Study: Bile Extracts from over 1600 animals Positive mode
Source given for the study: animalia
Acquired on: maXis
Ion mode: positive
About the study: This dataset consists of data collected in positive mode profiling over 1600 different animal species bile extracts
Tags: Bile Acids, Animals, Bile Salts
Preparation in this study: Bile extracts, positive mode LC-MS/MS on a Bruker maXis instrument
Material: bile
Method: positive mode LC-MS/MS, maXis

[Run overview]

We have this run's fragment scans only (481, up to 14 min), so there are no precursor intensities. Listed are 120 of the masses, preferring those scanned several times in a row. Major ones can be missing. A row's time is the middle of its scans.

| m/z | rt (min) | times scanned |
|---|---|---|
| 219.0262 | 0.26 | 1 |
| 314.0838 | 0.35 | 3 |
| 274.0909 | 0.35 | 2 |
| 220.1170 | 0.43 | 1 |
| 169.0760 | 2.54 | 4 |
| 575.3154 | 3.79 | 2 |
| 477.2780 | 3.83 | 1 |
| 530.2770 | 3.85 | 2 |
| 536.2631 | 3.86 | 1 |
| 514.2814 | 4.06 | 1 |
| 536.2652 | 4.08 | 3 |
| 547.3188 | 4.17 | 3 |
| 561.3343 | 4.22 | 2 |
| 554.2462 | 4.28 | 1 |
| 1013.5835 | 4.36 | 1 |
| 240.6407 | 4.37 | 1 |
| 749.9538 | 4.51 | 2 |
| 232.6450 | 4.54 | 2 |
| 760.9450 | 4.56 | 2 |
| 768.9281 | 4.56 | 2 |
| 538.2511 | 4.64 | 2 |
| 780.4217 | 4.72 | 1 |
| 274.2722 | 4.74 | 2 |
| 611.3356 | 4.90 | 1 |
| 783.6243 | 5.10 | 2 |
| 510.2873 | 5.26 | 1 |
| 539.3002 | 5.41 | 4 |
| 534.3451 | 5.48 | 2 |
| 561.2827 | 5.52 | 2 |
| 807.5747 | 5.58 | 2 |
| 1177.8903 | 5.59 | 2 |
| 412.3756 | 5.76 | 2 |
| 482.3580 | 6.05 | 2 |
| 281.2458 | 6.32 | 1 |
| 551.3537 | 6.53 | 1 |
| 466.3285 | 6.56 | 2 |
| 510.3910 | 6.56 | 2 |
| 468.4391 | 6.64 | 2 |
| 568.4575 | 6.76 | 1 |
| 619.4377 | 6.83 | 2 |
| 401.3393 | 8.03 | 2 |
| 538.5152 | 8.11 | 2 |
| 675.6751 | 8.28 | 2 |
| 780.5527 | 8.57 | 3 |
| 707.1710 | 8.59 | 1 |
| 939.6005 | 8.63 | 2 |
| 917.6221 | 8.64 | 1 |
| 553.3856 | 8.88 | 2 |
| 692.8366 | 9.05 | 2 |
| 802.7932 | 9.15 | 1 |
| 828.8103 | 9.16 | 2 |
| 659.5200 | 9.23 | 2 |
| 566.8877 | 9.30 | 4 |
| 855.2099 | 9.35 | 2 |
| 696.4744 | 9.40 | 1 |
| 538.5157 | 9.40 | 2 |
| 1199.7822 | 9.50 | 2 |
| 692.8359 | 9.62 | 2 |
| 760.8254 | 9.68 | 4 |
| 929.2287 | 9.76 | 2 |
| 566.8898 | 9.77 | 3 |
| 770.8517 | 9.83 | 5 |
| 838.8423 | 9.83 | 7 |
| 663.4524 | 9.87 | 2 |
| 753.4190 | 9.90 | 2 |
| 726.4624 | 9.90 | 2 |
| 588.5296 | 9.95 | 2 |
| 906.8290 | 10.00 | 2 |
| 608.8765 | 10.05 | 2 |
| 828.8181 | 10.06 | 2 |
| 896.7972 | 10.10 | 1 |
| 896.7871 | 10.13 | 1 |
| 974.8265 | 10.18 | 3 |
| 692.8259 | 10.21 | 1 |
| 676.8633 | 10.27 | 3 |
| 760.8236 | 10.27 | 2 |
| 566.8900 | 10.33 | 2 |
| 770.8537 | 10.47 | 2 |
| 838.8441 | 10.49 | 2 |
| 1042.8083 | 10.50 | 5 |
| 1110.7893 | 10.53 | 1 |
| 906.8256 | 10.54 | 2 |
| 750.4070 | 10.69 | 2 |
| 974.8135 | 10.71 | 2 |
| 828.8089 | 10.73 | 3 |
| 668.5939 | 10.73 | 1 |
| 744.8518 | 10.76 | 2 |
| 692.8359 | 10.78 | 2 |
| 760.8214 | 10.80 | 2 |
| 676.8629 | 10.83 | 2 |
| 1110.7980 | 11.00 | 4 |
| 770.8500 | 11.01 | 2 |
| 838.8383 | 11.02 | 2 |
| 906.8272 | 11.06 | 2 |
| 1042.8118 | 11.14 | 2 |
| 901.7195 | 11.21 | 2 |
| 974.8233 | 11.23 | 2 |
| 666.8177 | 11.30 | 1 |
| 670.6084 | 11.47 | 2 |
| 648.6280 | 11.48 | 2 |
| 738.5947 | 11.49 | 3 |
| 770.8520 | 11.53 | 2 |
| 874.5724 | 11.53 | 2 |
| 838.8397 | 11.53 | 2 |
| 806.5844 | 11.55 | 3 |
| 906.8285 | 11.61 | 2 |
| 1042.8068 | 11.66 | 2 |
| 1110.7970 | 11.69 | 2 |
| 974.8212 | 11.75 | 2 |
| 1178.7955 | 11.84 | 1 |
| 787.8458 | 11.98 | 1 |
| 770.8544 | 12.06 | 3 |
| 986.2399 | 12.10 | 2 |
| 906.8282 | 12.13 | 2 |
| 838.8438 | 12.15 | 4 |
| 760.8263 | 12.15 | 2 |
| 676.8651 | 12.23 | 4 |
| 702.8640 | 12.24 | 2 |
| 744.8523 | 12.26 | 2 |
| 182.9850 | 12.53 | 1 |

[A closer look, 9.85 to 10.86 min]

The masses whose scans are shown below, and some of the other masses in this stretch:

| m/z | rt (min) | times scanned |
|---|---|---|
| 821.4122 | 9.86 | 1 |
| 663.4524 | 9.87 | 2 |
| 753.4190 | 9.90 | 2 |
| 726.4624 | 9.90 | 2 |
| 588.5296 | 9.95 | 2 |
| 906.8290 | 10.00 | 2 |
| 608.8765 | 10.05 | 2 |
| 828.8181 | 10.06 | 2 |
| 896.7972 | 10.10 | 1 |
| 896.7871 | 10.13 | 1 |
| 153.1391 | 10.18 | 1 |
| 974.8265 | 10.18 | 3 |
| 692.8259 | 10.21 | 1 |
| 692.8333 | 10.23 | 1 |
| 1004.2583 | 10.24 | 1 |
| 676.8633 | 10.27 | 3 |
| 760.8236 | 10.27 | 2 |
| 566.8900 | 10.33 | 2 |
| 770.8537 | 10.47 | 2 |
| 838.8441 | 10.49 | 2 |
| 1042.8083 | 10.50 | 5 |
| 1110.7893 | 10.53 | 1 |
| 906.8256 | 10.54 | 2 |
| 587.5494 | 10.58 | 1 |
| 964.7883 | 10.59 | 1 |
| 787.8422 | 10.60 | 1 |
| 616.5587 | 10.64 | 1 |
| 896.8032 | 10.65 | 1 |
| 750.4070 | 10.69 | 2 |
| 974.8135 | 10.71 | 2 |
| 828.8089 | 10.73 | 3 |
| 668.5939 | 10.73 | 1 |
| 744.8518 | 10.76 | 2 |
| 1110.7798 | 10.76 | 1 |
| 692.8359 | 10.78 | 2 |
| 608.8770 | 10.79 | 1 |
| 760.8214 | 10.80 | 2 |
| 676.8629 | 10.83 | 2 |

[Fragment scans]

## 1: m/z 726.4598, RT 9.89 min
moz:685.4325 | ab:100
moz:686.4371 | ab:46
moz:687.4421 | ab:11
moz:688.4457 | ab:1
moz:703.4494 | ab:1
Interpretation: Candidate ion formulas, none certain: C35H68NO14+, score 0.13.

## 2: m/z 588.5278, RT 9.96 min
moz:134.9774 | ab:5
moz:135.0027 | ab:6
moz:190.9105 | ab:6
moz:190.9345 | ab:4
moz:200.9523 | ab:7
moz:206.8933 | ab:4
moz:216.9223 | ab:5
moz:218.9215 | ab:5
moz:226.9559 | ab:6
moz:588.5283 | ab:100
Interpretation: Tentative composition C38H70NO3+. A better scan would help confirm this.

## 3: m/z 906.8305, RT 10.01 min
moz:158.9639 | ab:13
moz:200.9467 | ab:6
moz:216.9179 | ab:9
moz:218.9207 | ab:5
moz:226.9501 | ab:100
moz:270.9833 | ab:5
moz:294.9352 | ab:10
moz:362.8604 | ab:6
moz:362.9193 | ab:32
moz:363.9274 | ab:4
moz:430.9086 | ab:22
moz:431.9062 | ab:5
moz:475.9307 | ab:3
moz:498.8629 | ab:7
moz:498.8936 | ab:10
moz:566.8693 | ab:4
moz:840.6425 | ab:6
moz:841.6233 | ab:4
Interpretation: Reads as salt cluster ion. A better scan would help confirm this.

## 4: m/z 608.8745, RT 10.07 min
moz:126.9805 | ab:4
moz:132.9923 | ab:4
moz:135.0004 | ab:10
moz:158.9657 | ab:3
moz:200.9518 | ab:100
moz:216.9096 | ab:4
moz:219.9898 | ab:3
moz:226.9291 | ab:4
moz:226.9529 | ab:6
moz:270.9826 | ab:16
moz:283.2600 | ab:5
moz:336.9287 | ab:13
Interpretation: Reads as inorganic or metal-containing ion.

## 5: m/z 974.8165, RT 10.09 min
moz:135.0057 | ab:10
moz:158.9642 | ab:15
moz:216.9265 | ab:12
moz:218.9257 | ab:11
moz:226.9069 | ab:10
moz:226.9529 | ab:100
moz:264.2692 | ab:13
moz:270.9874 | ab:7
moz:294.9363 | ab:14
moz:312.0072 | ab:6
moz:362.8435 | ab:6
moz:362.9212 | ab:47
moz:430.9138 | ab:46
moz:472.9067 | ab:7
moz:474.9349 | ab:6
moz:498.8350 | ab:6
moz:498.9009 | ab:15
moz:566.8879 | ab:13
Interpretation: Tentative composition C63H108NO6+. A better scan would help confirm this. Much of the strong signal is not assigned to this ion.

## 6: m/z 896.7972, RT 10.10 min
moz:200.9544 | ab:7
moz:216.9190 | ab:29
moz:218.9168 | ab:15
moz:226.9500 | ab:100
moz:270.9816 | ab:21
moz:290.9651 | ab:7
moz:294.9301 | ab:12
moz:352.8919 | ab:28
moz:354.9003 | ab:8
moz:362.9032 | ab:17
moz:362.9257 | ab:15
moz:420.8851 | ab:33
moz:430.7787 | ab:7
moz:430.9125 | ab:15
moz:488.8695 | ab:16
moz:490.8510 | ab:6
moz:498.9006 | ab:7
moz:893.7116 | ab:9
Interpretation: Likely salt cluster ion: C11H13N2O26Na10K2+.

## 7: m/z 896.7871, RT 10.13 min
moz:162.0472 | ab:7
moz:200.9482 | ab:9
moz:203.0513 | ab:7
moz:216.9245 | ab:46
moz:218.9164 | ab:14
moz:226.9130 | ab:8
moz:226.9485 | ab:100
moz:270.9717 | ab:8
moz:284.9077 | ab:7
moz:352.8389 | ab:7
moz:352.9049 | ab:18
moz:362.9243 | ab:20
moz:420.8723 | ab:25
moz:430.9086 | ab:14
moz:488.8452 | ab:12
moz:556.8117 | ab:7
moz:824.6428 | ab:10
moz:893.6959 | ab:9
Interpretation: Likely salt cluster ion: C12H12O24ClNa14+. A better scan would help confirm this.

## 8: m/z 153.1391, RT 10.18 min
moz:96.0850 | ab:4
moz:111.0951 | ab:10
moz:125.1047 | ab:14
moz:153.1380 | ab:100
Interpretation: Ion formula C9H17N2+; adduct and structure open. A better scan would help confirm this.

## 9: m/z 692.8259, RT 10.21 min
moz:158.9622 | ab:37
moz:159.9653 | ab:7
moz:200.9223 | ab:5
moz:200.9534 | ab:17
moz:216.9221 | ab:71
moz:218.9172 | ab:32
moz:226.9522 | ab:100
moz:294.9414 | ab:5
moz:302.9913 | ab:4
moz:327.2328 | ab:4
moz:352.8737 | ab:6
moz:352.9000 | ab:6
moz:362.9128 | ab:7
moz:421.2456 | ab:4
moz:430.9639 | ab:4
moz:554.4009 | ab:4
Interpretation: Reads as inorganic or metal-containing ion.

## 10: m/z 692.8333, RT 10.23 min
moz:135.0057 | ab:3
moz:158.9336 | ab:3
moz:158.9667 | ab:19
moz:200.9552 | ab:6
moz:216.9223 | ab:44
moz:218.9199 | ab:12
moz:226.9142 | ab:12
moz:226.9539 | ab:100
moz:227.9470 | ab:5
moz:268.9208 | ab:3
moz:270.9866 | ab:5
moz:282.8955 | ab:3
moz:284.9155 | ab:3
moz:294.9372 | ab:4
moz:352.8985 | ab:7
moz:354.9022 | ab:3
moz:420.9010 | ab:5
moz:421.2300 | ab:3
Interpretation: Reads as inorganic or metal-containing ion.

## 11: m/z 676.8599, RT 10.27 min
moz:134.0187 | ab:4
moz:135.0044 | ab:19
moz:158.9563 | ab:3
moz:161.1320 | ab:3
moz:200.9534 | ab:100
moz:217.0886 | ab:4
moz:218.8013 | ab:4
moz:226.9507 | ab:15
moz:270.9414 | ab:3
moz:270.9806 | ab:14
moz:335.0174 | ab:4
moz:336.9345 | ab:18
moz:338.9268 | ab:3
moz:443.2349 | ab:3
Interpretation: Reads as inorganic or metal-containing ion.

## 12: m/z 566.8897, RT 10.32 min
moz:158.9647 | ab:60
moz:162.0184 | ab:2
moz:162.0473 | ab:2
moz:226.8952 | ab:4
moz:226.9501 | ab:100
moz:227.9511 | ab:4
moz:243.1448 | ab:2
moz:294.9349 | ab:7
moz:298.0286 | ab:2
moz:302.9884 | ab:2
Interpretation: Reads as salt cluster ion.

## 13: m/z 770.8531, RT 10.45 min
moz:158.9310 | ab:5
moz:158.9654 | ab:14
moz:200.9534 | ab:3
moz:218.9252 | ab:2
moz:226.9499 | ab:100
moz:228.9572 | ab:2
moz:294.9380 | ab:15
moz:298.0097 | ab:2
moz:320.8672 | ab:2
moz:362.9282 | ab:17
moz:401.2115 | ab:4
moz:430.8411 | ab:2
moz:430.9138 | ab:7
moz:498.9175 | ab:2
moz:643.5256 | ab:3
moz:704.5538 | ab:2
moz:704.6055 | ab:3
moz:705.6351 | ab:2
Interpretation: Reads as salt cluster ion. A better scan would help confirm this.

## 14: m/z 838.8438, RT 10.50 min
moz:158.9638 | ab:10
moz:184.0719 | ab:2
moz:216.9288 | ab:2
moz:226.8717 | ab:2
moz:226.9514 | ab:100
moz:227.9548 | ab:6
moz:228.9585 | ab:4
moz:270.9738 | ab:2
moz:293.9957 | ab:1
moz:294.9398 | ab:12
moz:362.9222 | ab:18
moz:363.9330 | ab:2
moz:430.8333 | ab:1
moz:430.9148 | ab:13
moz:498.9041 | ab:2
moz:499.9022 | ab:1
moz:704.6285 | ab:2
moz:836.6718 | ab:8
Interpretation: Reads as salt cluster ion.

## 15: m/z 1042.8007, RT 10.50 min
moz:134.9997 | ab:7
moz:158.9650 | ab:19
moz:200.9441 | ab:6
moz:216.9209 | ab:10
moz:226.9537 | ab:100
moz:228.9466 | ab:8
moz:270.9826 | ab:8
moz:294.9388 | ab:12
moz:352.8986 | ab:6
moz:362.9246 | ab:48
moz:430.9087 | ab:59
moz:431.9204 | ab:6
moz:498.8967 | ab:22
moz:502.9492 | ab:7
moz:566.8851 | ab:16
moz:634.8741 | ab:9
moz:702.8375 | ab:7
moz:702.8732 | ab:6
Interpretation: Reads as salt cluster ion.

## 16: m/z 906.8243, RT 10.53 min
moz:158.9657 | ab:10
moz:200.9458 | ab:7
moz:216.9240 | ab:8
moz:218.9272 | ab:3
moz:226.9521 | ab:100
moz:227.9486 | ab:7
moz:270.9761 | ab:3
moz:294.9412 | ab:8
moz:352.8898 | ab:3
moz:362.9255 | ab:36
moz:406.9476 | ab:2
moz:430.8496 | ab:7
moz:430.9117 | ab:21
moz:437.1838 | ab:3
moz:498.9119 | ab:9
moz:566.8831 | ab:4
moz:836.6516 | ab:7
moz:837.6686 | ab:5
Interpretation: Reads as salt cluster ion. A better scan would help confirm this.

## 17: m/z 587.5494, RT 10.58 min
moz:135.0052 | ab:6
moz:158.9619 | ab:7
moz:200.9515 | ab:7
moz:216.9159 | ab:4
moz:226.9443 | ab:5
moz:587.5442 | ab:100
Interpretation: Reads as inorganic or metal-containing ion. A better scan would help confirm this.

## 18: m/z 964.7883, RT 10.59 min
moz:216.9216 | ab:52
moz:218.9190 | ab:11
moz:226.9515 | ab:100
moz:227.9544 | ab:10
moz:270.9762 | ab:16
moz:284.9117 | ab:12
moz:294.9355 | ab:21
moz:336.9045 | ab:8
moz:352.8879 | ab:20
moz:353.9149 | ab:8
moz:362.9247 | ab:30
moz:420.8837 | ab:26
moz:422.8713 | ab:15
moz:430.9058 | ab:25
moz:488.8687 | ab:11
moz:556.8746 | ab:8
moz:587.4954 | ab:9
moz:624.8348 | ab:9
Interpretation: Likely salt cluster ion: C13H13O26ClNa15+. A better scan would help confirm this.

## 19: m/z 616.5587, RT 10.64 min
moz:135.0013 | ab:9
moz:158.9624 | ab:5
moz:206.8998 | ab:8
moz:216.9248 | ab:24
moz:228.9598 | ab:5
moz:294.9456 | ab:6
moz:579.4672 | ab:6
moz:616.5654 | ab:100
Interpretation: Tentative composition C40H74NO3+. A better scan would help confirm this.

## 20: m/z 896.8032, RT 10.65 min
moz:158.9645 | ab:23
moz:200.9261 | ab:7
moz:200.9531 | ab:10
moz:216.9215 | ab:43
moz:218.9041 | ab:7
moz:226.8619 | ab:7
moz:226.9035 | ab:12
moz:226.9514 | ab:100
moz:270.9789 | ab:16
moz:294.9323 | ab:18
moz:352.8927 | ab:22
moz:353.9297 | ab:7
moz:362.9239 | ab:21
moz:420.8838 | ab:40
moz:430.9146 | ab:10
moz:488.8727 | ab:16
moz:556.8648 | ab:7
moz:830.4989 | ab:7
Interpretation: Likely salt cluster ion: C11H13N2O26Na10K2+.

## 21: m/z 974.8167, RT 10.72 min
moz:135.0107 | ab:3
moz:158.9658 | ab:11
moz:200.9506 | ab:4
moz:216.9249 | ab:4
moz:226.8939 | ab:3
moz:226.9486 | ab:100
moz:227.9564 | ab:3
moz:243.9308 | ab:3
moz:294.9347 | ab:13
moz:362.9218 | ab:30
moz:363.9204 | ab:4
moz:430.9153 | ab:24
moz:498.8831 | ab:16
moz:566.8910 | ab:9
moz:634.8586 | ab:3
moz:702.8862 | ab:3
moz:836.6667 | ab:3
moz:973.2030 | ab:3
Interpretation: Reads as salt cluster ion.

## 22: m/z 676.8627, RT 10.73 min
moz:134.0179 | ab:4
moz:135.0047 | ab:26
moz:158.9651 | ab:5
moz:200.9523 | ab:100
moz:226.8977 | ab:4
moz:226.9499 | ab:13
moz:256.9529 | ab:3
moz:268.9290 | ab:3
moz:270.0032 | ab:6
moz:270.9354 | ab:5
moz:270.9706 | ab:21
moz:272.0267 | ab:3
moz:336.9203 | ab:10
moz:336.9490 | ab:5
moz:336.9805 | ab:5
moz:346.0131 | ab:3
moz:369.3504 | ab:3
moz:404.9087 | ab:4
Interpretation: Reads as inorganic or metal-containing ion.

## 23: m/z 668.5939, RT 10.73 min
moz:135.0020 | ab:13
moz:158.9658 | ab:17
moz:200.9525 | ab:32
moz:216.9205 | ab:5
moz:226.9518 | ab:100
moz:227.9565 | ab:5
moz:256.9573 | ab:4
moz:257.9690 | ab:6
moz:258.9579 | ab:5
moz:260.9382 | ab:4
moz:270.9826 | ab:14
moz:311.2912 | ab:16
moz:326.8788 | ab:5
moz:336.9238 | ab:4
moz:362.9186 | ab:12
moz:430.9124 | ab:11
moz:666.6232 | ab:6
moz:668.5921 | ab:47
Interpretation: Tentative composition C44H78NO3+. A better scan would help confirm this. Much of the strong signal is not assigned to this ion.

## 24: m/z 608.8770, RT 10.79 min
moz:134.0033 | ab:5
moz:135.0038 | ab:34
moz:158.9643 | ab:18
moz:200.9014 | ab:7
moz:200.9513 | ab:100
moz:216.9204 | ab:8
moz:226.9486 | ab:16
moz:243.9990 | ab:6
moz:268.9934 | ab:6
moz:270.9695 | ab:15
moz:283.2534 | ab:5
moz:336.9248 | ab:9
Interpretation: Reads as inorganic or metal-containing ion.

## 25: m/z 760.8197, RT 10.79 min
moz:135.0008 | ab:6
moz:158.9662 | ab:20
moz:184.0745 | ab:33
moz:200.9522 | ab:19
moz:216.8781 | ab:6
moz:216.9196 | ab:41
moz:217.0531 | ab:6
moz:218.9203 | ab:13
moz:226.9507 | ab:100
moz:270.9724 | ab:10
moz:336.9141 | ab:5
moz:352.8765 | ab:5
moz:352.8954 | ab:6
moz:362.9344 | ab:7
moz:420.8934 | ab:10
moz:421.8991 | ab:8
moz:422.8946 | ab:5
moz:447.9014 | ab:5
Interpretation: Likely salt cluster ion: C10H10O20ClNa12+.

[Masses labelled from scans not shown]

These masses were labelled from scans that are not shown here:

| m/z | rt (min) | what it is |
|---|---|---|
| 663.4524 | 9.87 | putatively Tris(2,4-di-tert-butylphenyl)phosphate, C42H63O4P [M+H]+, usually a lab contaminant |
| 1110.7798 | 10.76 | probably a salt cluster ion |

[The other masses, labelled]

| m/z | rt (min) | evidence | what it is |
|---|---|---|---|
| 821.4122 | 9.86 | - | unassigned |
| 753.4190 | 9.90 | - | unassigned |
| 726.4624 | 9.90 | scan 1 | unassigned |
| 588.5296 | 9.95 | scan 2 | tentatively C38H70NO3+ |
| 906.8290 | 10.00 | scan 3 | probably a salt cluster ion |
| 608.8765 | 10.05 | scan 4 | probably an inorganic or metal-containing ion |
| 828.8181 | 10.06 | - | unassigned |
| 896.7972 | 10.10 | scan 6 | probably a salt cluster ion |
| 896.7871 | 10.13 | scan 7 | probably a salt cluster ion |
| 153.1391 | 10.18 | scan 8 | probably C9H17N2+ |
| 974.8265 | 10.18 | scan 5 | tentatively C63H108NO6+ (the spectrum may be mixed) |
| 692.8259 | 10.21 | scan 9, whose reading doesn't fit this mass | unassigned |
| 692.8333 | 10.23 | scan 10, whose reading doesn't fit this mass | unassigned |
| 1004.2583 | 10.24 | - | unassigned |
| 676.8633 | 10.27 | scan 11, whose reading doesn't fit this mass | unassigned |
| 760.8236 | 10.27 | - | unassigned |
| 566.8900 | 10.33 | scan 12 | probably a salt cluster ion |
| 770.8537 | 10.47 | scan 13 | probably a salt cluster ion |
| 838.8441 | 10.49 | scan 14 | probably a salt cluster ion |
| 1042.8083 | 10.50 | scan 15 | probably a salt cluster ion |
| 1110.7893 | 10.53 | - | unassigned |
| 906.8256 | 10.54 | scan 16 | probably a salt cluster ion |
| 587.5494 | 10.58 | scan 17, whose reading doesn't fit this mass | unassigned |
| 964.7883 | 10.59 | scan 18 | probably a salt cluster ion |
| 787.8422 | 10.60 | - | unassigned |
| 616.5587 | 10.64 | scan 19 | tentatively C40H74NO3+ |
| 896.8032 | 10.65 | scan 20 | probably a salt cluster ion |
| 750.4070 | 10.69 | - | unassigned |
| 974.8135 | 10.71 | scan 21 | probably a salt cluster ion |
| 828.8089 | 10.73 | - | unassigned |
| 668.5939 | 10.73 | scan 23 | tentatively C44H78NO3+ (the spectrum may be mixed) |
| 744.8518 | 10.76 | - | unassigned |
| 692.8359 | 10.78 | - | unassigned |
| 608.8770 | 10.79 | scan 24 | probably an inorganic or metal-containing ion |
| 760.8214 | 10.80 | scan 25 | probably a salt cluster ion |
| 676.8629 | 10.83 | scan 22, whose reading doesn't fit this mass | unassigned |